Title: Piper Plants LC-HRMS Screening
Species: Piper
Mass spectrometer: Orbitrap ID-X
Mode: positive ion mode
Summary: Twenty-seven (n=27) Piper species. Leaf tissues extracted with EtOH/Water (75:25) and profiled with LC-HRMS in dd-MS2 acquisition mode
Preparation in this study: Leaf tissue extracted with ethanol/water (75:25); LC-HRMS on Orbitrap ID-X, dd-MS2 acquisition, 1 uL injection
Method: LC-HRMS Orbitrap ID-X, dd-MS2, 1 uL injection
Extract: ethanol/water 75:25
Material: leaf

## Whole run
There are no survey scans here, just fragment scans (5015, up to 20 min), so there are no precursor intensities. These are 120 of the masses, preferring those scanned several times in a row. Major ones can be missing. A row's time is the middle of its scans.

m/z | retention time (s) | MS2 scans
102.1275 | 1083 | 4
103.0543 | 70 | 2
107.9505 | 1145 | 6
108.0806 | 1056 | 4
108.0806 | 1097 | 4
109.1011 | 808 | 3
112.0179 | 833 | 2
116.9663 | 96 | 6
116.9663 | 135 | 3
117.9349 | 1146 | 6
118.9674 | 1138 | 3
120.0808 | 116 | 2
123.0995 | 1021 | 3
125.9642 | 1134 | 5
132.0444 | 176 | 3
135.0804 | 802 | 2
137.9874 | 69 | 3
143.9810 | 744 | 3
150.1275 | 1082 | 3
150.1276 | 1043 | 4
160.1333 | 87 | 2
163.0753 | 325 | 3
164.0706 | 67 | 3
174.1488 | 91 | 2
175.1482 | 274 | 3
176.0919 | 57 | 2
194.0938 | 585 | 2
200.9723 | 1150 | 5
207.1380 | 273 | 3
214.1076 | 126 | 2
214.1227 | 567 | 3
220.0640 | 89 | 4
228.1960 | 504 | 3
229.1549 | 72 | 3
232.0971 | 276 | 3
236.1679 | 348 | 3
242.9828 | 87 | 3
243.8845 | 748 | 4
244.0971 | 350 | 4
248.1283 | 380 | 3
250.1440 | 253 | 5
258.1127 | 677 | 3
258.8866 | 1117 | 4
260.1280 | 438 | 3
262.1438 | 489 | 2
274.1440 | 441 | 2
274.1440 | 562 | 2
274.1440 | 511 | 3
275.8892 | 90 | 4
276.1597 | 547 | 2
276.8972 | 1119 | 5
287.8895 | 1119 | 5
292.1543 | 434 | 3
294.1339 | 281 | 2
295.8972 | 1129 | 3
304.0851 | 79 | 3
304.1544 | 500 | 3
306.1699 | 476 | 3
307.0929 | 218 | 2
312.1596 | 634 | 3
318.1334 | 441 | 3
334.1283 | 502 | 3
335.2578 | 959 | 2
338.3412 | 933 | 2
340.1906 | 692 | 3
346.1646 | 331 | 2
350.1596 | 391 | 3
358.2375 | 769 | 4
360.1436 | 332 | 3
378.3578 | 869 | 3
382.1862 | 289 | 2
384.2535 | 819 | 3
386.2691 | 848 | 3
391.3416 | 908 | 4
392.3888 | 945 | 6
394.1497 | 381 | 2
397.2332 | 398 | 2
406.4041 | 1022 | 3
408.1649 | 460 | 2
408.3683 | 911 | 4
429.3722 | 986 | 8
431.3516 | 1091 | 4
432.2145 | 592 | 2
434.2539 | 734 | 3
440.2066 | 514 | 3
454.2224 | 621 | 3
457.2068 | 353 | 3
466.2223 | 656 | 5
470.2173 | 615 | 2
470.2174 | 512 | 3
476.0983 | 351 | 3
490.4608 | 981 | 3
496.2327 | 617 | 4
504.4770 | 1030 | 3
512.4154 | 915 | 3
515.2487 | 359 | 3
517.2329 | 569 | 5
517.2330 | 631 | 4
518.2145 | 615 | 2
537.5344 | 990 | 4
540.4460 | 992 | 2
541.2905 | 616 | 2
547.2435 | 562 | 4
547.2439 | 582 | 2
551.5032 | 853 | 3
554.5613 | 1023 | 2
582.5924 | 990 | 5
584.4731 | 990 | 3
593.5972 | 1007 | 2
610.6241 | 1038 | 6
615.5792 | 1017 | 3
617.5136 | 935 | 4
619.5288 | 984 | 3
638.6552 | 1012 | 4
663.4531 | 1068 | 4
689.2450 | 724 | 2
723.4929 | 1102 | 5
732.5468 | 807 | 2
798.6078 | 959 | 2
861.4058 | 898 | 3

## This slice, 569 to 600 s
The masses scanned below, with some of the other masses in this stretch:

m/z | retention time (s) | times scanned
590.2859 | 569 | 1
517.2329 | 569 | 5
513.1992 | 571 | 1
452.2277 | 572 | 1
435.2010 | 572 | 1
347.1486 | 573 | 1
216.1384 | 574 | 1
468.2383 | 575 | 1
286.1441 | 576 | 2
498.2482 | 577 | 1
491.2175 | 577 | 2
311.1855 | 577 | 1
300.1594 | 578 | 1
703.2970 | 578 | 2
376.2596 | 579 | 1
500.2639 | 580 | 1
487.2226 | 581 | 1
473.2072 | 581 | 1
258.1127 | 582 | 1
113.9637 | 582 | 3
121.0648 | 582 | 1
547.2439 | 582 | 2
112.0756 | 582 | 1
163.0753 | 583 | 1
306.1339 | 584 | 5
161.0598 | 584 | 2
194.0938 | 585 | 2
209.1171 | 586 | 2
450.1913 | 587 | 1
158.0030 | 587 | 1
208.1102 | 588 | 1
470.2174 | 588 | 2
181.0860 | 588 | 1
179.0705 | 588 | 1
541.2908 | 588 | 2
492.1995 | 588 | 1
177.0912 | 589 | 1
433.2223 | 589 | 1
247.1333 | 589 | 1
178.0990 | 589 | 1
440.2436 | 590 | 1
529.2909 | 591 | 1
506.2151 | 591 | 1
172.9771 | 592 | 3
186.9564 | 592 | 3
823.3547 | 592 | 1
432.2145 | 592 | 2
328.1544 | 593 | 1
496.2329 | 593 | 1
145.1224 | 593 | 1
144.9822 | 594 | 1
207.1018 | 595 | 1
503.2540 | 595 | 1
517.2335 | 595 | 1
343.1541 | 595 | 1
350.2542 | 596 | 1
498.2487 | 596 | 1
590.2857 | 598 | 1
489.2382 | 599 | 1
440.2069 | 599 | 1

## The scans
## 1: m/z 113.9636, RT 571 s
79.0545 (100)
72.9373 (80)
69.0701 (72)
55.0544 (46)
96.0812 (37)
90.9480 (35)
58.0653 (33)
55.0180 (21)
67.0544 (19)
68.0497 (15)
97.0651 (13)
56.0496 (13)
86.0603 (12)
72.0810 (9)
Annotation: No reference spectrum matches. No formula scored well.

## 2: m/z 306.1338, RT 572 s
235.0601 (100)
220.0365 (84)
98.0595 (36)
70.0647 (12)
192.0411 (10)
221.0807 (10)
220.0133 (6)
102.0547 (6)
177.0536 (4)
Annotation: Ion formula C16H20NO5+; adduct and structure open.
Assigned peaks: m/z 70.0647 C4H8N+ | m/z 98.0595 C5H8NO+ | m/z 102.0547 C4H8NO2+ | m/z 177.0536 C10H9O3+ | m/z 192.0411 C10H8O4+• | m/z 220.0365 C11H8O5+• | m/z 221.0807 C12H13O4+ (C4H7NO lost) | m/z 235.0601 C12H11O5+ (C4H9N lost)

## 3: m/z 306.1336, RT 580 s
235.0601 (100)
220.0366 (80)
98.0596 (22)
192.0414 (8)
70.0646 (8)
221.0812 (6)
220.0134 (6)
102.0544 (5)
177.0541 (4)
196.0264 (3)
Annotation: Ion formula C16H20NO5+; adduct and structure open.
Assigned peaks: m/z 70.0646 C4H8N+ | m/z 98.0596 C5H8NO+ | m/z 102.0544 C4H8NO2+ | m/z 177.0541 C10H9O3+ | m/z 220.0366 C11H8O5+• | m/z 221.0812 C12H13O4+ (C4H7NO lost) | m/z 235.0601 C12H11O5+ (C4H9N lost)

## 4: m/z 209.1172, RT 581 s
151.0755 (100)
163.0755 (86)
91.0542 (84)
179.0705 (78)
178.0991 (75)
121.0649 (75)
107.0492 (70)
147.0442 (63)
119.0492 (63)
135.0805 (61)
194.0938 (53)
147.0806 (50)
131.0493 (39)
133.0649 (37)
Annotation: Ion formula C12H17O3+; adduct and structure open.
Assigned peaks: m/z 91.0542 C7H7+ | m/z 107.0492 C7H7O+ | m/z 119.0492 C8H7O+ (C4H10O2 lost) | m/z 121.0649 C8H9O+ (C4H8O2 lost) | m/z 131.0493 C9H7O+ | m/z 133.0649 C9H9O+ (C3H8O2 lost) | m/z 135.0805 C9H11O+ (C3H6O2 lost) | m/z 147.0442 C9H7O2+ | m/z 147.0806 C10H11O+ (C2H6O2 lost) | m/z 151.0755 C9H11O2+ (C3H6O lost) | m/z 163.0755 C10H11O2+ (C2H6O lost) | m/z 178.0991 C11H14O2+• | m/z 179.0705 C10H11O3+ (C2H6 lost) | m/z 194.0938 C11H14O3+•

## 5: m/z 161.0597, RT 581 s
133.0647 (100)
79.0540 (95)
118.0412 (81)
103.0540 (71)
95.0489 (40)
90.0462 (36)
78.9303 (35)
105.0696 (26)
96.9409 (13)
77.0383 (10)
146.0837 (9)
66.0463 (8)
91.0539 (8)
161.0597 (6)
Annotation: Ion formula C10H9O2+; adduct and structure open. Likely class: Cinnamic acids and derivatives.
Assigned peaks: m/z 77.0383 C6H5+ (C4H4O2 lost) | m/z 79.0540 C6H7+ (C4H2O2 lost) | m/z 90.0462 C7H6+• | m/z 91.0539 C7H7+ (C3H2O2 lost) | m/z 95.0489 C6H7O+ (C4H2O lost) | m/z 103.0540 C8H7+ (C2H2O2 lost) | m/z 105.0696 C8H9+ (C2O2 lost) | m/z 118.0412 C8H6O+• | m/z 133.0647 C9H9O+ (CO lost) | m/z 161.0597 C10H9O2+ (precursor)

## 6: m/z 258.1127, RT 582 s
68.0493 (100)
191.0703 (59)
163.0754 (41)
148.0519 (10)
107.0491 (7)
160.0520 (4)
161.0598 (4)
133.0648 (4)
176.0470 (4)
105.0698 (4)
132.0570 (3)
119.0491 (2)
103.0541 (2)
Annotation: Ion C15H16NO3+, likely [M+H]+ of C15H15NO3; structure open.
Assigned peaks: m/z 68.0493 C4H6N+ | m/z 107.0491 C7H7O+ | m/z 148.0519 C9H8O2+• | m/z 161.0598 C10H9O2+ (C5H7NO lost) | m/z 163.0754 C10H11O2+ (C5H5NO lost) | m/z 191.0703 C11H11O3+ (C4H5N lost)
Possible structures for C15H15NO3 [M+H]+ (probability): COc1ccc(C=CC(=O)n2cccc2)cc1OC (in silico) (11%) | other (89%)

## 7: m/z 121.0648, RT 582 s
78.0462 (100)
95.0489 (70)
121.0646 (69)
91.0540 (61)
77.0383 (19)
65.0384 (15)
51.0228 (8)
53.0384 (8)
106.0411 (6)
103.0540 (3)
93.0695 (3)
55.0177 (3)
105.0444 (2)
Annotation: Ion formula C8H9O+; adduct and structure open.
Assigned peaks: m/z 51.0228 C4H3+ (C4H6O lost) | m/z 53.0384 C4H5+ (C4H4O lost) | m/z 65.0384 C5H5+ (C3H4O lost) | m/z 77.0383 C6H5+ (C2H4O lost) | m/z 78.0462 C6H6+• | m/z 91.0540 C7H7+ (CH2O lost) | m/z 95.0489 C6H7O+ (C2H2 lost) | m/z 121.0646 C8H9O+ (precursor)

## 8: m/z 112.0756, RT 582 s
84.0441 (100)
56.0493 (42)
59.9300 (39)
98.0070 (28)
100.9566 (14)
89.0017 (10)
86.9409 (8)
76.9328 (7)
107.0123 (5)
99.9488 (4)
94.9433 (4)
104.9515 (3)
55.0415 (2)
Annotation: Ion formula C6H10NO+; adduct and structure open.
Assigned peaks: m/z 56.0493 C3H6N+ (C3H4O lost) | m/z 84.0441 C4H6NO+ (C2H4 lost)

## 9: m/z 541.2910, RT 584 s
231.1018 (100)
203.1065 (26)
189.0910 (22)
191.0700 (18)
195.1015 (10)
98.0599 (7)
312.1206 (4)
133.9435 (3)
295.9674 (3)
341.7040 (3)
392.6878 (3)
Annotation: Ion C30H41N2O7+, likely [M+H]+ of C30H40N2O7; structure open.
Assigned peaks: m/z 98.0599 C5H8NO+ | m/z 189.0910 C12H13O2+ | m/z 191.0700 C11H11O3+ | m/z 195.1015 C11H15O3+ | m/z 203.1065 C13H15O2+ | m/z 231.1018 C14H15O3+

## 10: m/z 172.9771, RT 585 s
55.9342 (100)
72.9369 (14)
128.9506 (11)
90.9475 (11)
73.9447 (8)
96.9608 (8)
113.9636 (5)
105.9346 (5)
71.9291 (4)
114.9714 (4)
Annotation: Reads as inorganic or metal-containing ion.

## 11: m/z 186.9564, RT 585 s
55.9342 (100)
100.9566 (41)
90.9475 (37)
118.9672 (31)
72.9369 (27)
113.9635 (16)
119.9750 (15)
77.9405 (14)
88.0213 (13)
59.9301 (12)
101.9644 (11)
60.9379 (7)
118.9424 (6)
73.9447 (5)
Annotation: Reads as inorganic or metal-containing ion.

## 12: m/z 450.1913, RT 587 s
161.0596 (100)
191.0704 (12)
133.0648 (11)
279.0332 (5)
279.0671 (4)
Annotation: Ion formula probably C26H28NO6+.
Assigned peaks: m/z 133.0648 C9H9O+ | m/z 161.0596 C10H9O2+ | m/z 191.0704 C11H11O3+

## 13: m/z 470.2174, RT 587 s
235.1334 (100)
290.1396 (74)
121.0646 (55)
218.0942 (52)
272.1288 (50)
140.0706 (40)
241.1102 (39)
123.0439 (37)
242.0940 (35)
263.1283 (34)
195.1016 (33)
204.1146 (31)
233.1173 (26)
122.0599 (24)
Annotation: Ion formula probably C26H32NO7+.
Assigned peaks: m/z 121.0646 C8H9O+ | m/z 122.0599 C7H8NO+ | m/z 123.0439 C7H7O2+ | m/z 140.0706 C7H10NO2+ | m/z 195.1016 C11H15O3+ | m/z 204.1146 C13H16O2+• | m/z 218.0942 C13H14O3+• | m/z 233.1173 C14H17O3+ | m/z 235.1334 C14H19O3+ | m/z 241.1102 C15H15NO2+• | m/z 242.0940 C15H14O3+• | m/z 263.1283 C15H19O4+

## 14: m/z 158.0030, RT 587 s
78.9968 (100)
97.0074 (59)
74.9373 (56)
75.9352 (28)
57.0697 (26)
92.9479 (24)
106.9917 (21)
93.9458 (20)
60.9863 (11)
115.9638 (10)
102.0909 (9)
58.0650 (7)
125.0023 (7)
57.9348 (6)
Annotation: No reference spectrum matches. No formula scored well.

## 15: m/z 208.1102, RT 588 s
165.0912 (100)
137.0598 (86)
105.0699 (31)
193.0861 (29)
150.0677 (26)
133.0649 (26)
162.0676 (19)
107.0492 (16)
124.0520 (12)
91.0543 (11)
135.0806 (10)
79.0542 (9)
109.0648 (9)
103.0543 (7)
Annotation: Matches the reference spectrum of alpha-Asarone. Formula C12H16O3, ion [M]+, structure CC=Cc1cc(OC)c(OC)cc1OC. (Benzenoids > Phenol ethers).
Assigned peaks: m/z 79.0542 C6H7+ | m/z 91.0543 C7H7+ benzyl/tropylium | m/z 103.0543 C8H7+ | m/z 105.0699 C8H9+ | m/z 107.0492 C7H7O+ | m/z 109.0648 C7H9O+ (C5H7O2 lost) | m/z 124.0520 C7H8O2+• | m/z 133.0649 C9H9O+ (C3H7O2 lost) | m/z 135.0806 C9H11O+ (C3H5O2 lost) | m/z 137.0598 C8H9O2+ (C4H7O lost) | m/z 150.0677 C9H10O2+• | m/z 162.0676 C10H10O2+• | m/z 165.0912 C10H13O2+ (C2H3O lost) | m/z 193.0861 C11H13O3+ (CH3 lost)

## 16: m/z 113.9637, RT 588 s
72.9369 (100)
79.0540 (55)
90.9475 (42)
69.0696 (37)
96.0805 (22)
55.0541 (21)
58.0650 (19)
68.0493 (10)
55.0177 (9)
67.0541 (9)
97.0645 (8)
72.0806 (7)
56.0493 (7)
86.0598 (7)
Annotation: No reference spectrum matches. No formula scored well.

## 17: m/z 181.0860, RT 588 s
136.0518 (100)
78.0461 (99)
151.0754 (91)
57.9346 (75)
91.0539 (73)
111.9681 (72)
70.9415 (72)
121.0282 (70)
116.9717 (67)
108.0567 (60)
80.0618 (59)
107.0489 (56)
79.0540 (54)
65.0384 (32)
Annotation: Ion formula C10H13O3+; adduct and structure open. May be an in-source fragment.
Assigned peaks: m/z 65.0384 C5H5+ | m/z 78.0461 C6H6+• | m/z 79.0540 C6H7+ | m/z 91.0539 C7H7+ (C3H6O3 lost) | m/z 107.0489 C7H7O+ (C3H6O2 lost) | m/z 108.0567 C7H8O+• | m/z 121.0282 C7H5O2+ (C3H8O lost) | m/z 136.0518 C8H8O2+• | m/z 151.0754 C9H11O2+ (CH2O lost)

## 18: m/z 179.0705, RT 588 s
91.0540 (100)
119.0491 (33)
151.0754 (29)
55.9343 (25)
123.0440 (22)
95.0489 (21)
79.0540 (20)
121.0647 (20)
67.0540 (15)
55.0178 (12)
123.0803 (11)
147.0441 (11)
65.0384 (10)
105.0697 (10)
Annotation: Ion formula C10H11O3+; adduct and structure open. May be an in-source fragment.
Assigned peaks: m/z 55.0178 C3H3O+ | m/z 65.0384 C5H5+ | m/z 67.0540 C5H7+ | m/z 79.0540 C6H7+ | m/z 91.0540 C7H7+ (C3H4O3 lost) | m/z 95.0489 C6H7O+ (C4H4O2 lost) | m/z 105.0697 C8H9+ (C2H2O3 lost) | m/z 119.0491 C8H7O+ (C2H4O2 lost) | m/z 121.0647 C8H9O+ (C2H2O2 lost) | m/z 123.0440 C7H7O2+ (C3H4O lost) | m/z 123.0803 C8H11O+ (C2O2 lost) | m/z 147.0441 C9H7O2+ (CH4O lost) | m/z 151.0754 C9H11O2+ (CO lost)

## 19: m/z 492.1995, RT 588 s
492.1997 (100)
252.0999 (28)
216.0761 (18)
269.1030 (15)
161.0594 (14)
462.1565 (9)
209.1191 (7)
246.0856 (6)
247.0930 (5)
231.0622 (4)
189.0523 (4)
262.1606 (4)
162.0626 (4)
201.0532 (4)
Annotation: Ion formula probably C28H30NO7+. A better scan would help confirm this.

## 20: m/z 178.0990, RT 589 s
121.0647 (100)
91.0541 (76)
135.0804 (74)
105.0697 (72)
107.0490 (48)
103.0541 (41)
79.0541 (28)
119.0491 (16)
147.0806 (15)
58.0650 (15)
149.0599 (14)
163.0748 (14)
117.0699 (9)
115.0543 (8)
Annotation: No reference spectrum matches. Candidate ion formulas, none certain: C7H17NO2P+, score 0.49. Fragments with one fitting formula: 135.0804 C9H11O+, 121.0647 C8H9O+, 117.0699 C9H9+, 107.0490 C7H7O+, 105.0697 C8H9+, 103.0541 C8H7+, 91.0541 C7H7+, 79.0541 C6H7+, 58.0650 C3H8N+. Often a marker: 91.0541 (benzyl or tropylium); isomers are possible.

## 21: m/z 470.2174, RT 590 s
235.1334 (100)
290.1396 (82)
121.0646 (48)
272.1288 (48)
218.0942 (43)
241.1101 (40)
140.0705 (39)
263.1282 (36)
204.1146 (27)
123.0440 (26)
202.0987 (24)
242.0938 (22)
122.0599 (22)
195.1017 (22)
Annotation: Ion formula probably C26H32NO7+.
Assigned peaks: m/z 121.0646 C8H9O+ | m/z 122.0599 C7H8NO+ | m/z 123.0440 C7H7O2+ | m/z 140.0705 C7H10NO2+ | m/z 195.1017 C11H15O3+ | m/z 202.0987 C13H14O2+• | m/z 204.1146 C13H16O2+• | m/z 218.0942 C13H14O3+• | m/z 235.1334 C14H19O3+ | m/z 241.1101 C15H15NO2+• | m/z 242.0938 C15H14O3+• | m/z 263.1282 C15H19O4+

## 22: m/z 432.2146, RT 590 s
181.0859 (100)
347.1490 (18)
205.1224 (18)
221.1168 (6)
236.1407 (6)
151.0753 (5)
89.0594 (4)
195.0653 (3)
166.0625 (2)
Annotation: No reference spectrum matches. Candidate ion formulas, none certain: C20H35NO7P+, score 0.38; C25H31NNaO4+, score 0.09. Fragments with one fitting formula: 151.0753 C9H11O2+.

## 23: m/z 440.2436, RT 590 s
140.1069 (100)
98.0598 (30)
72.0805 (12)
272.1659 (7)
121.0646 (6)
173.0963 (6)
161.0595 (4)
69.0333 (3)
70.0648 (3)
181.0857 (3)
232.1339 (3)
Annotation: Ion formula probably C26H34NO5+.
Assigned peaks: m/z 72.0805 C4H10N+ | m/z 98.0598 C5H8NO+ | m/z 121.0646 C8H9O+ | m/z 140.1069 C8H14NO+ | m/z 173.0963 C12H13O+

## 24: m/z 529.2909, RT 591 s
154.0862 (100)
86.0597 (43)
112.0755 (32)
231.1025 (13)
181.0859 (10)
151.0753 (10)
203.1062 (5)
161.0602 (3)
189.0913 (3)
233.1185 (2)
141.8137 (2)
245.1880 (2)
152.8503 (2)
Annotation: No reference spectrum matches. No formula scored well. Fragments with one fitting formula: 154.0862 C8H12NO2+, 151.0753 C9H11O2+, 112.0755 C6H10NO+, 86.0597 C4H8NO+.

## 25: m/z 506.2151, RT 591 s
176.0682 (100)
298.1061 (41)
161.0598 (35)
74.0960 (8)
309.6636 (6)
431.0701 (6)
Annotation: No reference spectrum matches. Candidate ion formulas, none certain: C27H33NNaO7+, score 0.46. Fragments with one fitting formula: 74.0960 C4H12N+.

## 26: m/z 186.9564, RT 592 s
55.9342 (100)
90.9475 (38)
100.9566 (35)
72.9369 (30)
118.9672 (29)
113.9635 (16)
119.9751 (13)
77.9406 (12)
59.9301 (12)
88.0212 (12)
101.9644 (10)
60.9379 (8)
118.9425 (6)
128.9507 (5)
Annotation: Reads as inorganic or metal-containing ion.

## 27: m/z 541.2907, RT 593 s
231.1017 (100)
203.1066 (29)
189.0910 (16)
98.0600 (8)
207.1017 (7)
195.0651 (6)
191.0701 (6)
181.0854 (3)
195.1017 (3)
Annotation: Ion formula probably C30H41N2O7+.
Assigned peaks: m/z 98.0600 C5H8NO+ | m/z 189.0910 C12H13O2+ | m/z 191.0701 C11H11O3+ | m/z 195.0651 C10H11O4+ | m/z 203.1066 C13H15O2+ | m/z 207.1017 C12H15O3+ | m/z 231.1017 C14H15O3+

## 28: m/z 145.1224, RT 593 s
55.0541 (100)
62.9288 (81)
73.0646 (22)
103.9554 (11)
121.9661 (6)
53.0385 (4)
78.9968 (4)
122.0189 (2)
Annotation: Ion formula C8H17O2+; adduct and structure open.
Assigned peaks: m/z 55.0541 C4H7+ (C4H10O2 lost) | m/z 73.0646 C4H9O+ (C4H8O lost)

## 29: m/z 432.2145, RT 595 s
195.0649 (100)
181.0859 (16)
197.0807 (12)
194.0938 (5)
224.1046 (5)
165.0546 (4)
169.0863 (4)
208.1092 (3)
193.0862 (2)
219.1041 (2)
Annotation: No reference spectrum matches. Candidate ion formulas, none certain: C20H35NO7P+, score 0.49; C25H31NNaO4+, score 0.11.

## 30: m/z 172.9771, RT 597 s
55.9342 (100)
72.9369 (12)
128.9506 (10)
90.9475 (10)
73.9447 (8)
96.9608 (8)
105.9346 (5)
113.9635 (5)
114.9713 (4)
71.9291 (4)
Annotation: Reads as inorganic or metal-containing ion.

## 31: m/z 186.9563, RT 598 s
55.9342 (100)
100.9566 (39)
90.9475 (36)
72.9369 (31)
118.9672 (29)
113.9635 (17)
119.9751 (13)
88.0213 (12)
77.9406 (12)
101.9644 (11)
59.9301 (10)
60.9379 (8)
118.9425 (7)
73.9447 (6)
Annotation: Reads as inorganic or metal-containing ion.

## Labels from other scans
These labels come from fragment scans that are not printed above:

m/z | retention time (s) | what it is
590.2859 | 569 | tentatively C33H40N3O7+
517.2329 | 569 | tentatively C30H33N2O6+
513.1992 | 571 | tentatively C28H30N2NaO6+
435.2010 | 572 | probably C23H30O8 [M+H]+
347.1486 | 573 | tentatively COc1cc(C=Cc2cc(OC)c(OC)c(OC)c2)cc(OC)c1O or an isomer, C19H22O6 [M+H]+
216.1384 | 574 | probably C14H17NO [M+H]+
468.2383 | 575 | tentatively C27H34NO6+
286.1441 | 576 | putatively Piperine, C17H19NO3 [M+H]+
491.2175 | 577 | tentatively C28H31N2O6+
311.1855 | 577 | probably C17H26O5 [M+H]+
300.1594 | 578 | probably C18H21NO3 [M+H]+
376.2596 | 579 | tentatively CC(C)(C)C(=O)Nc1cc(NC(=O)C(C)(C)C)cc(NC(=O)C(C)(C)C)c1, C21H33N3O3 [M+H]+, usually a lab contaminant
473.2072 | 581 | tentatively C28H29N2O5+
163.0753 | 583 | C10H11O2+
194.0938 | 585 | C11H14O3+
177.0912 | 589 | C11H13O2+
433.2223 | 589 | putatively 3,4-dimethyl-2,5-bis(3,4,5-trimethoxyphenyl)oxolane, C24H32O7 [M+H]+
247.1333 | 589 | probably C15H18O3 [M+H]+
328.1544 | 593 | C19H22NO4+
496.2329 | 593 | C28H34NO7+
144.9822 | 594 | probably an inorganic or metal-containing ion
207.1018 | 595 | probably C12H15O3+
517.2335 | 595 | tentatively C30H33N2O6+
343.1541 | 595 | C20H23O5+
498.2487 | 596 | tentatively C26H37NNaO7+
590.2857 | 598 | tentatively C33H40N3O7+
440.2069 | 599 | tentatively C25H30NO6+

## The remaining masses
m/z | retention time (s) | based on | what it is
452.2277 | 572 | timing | probably [M+NH4]+ of the molecule that gives 435.2010 (C23H30O8)
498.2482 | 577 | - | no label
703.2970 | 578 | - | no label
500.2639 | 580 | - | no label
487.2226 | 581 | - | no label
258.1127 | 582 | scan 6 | probably C15H15NO3 [M+H]+
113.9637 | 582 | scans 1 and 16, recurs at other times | no label (perhaps background, or a peak's tail)
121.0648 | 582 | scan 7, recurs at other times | C8H9O+ (perhaps background, or a peak's tail)
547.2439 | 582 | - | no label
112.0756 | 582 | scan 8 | C6H10NO+
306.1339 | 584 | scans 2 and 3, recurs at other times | C16H20NO5+ (perhaps background, or a peak's tail)
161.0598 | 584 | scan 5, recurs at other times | C10H9O2+ (perhaps background, or a peak's tail)
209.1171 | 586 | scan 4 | C12H17O3+
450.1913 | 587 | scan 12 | tentatively C26H28NO6+
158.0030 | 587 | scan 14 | no label
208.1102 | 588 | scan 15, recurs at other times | putatively alpha-Asarone, C12H16O3 [M]+ (perhaps background, or a peak's tail)
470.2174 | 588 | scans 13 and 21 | tentatively C26H32NO7+
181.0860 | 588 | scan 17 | C10H13O3+
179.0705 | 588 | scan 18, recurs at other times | C10H11O3+ (perhaps background, or a peak's tail)
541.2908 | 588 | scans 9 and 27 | probably C30H40N2O7 [M+H]+
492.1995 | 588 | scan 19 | tentatively C28H30NO7+
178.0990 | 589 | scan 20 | no label
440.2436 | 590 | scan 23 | tentatively C26H34NO5+
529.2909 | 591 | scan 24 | no label
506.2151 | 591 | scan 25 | no label
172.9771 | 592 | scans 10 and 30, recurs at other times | probably an inorganic or metal-containing ion (perhaps background, or a peak's tail)
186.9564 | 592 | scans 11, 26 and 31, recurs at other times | probably an inorganic or metal-containing ion (perhaps background, or a peak's tail)
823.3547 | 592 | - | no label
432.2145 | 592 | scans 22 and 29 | no label
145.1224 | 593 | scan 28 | C8H17O2+
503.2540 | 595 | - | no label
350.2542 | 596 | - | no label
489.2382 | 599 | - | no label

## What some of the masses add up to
- At 572 s, 2 masses probably come from one molecule, C23H30O8: 435.2010 [M+H]+ and 452.2277 [M+NH4]+.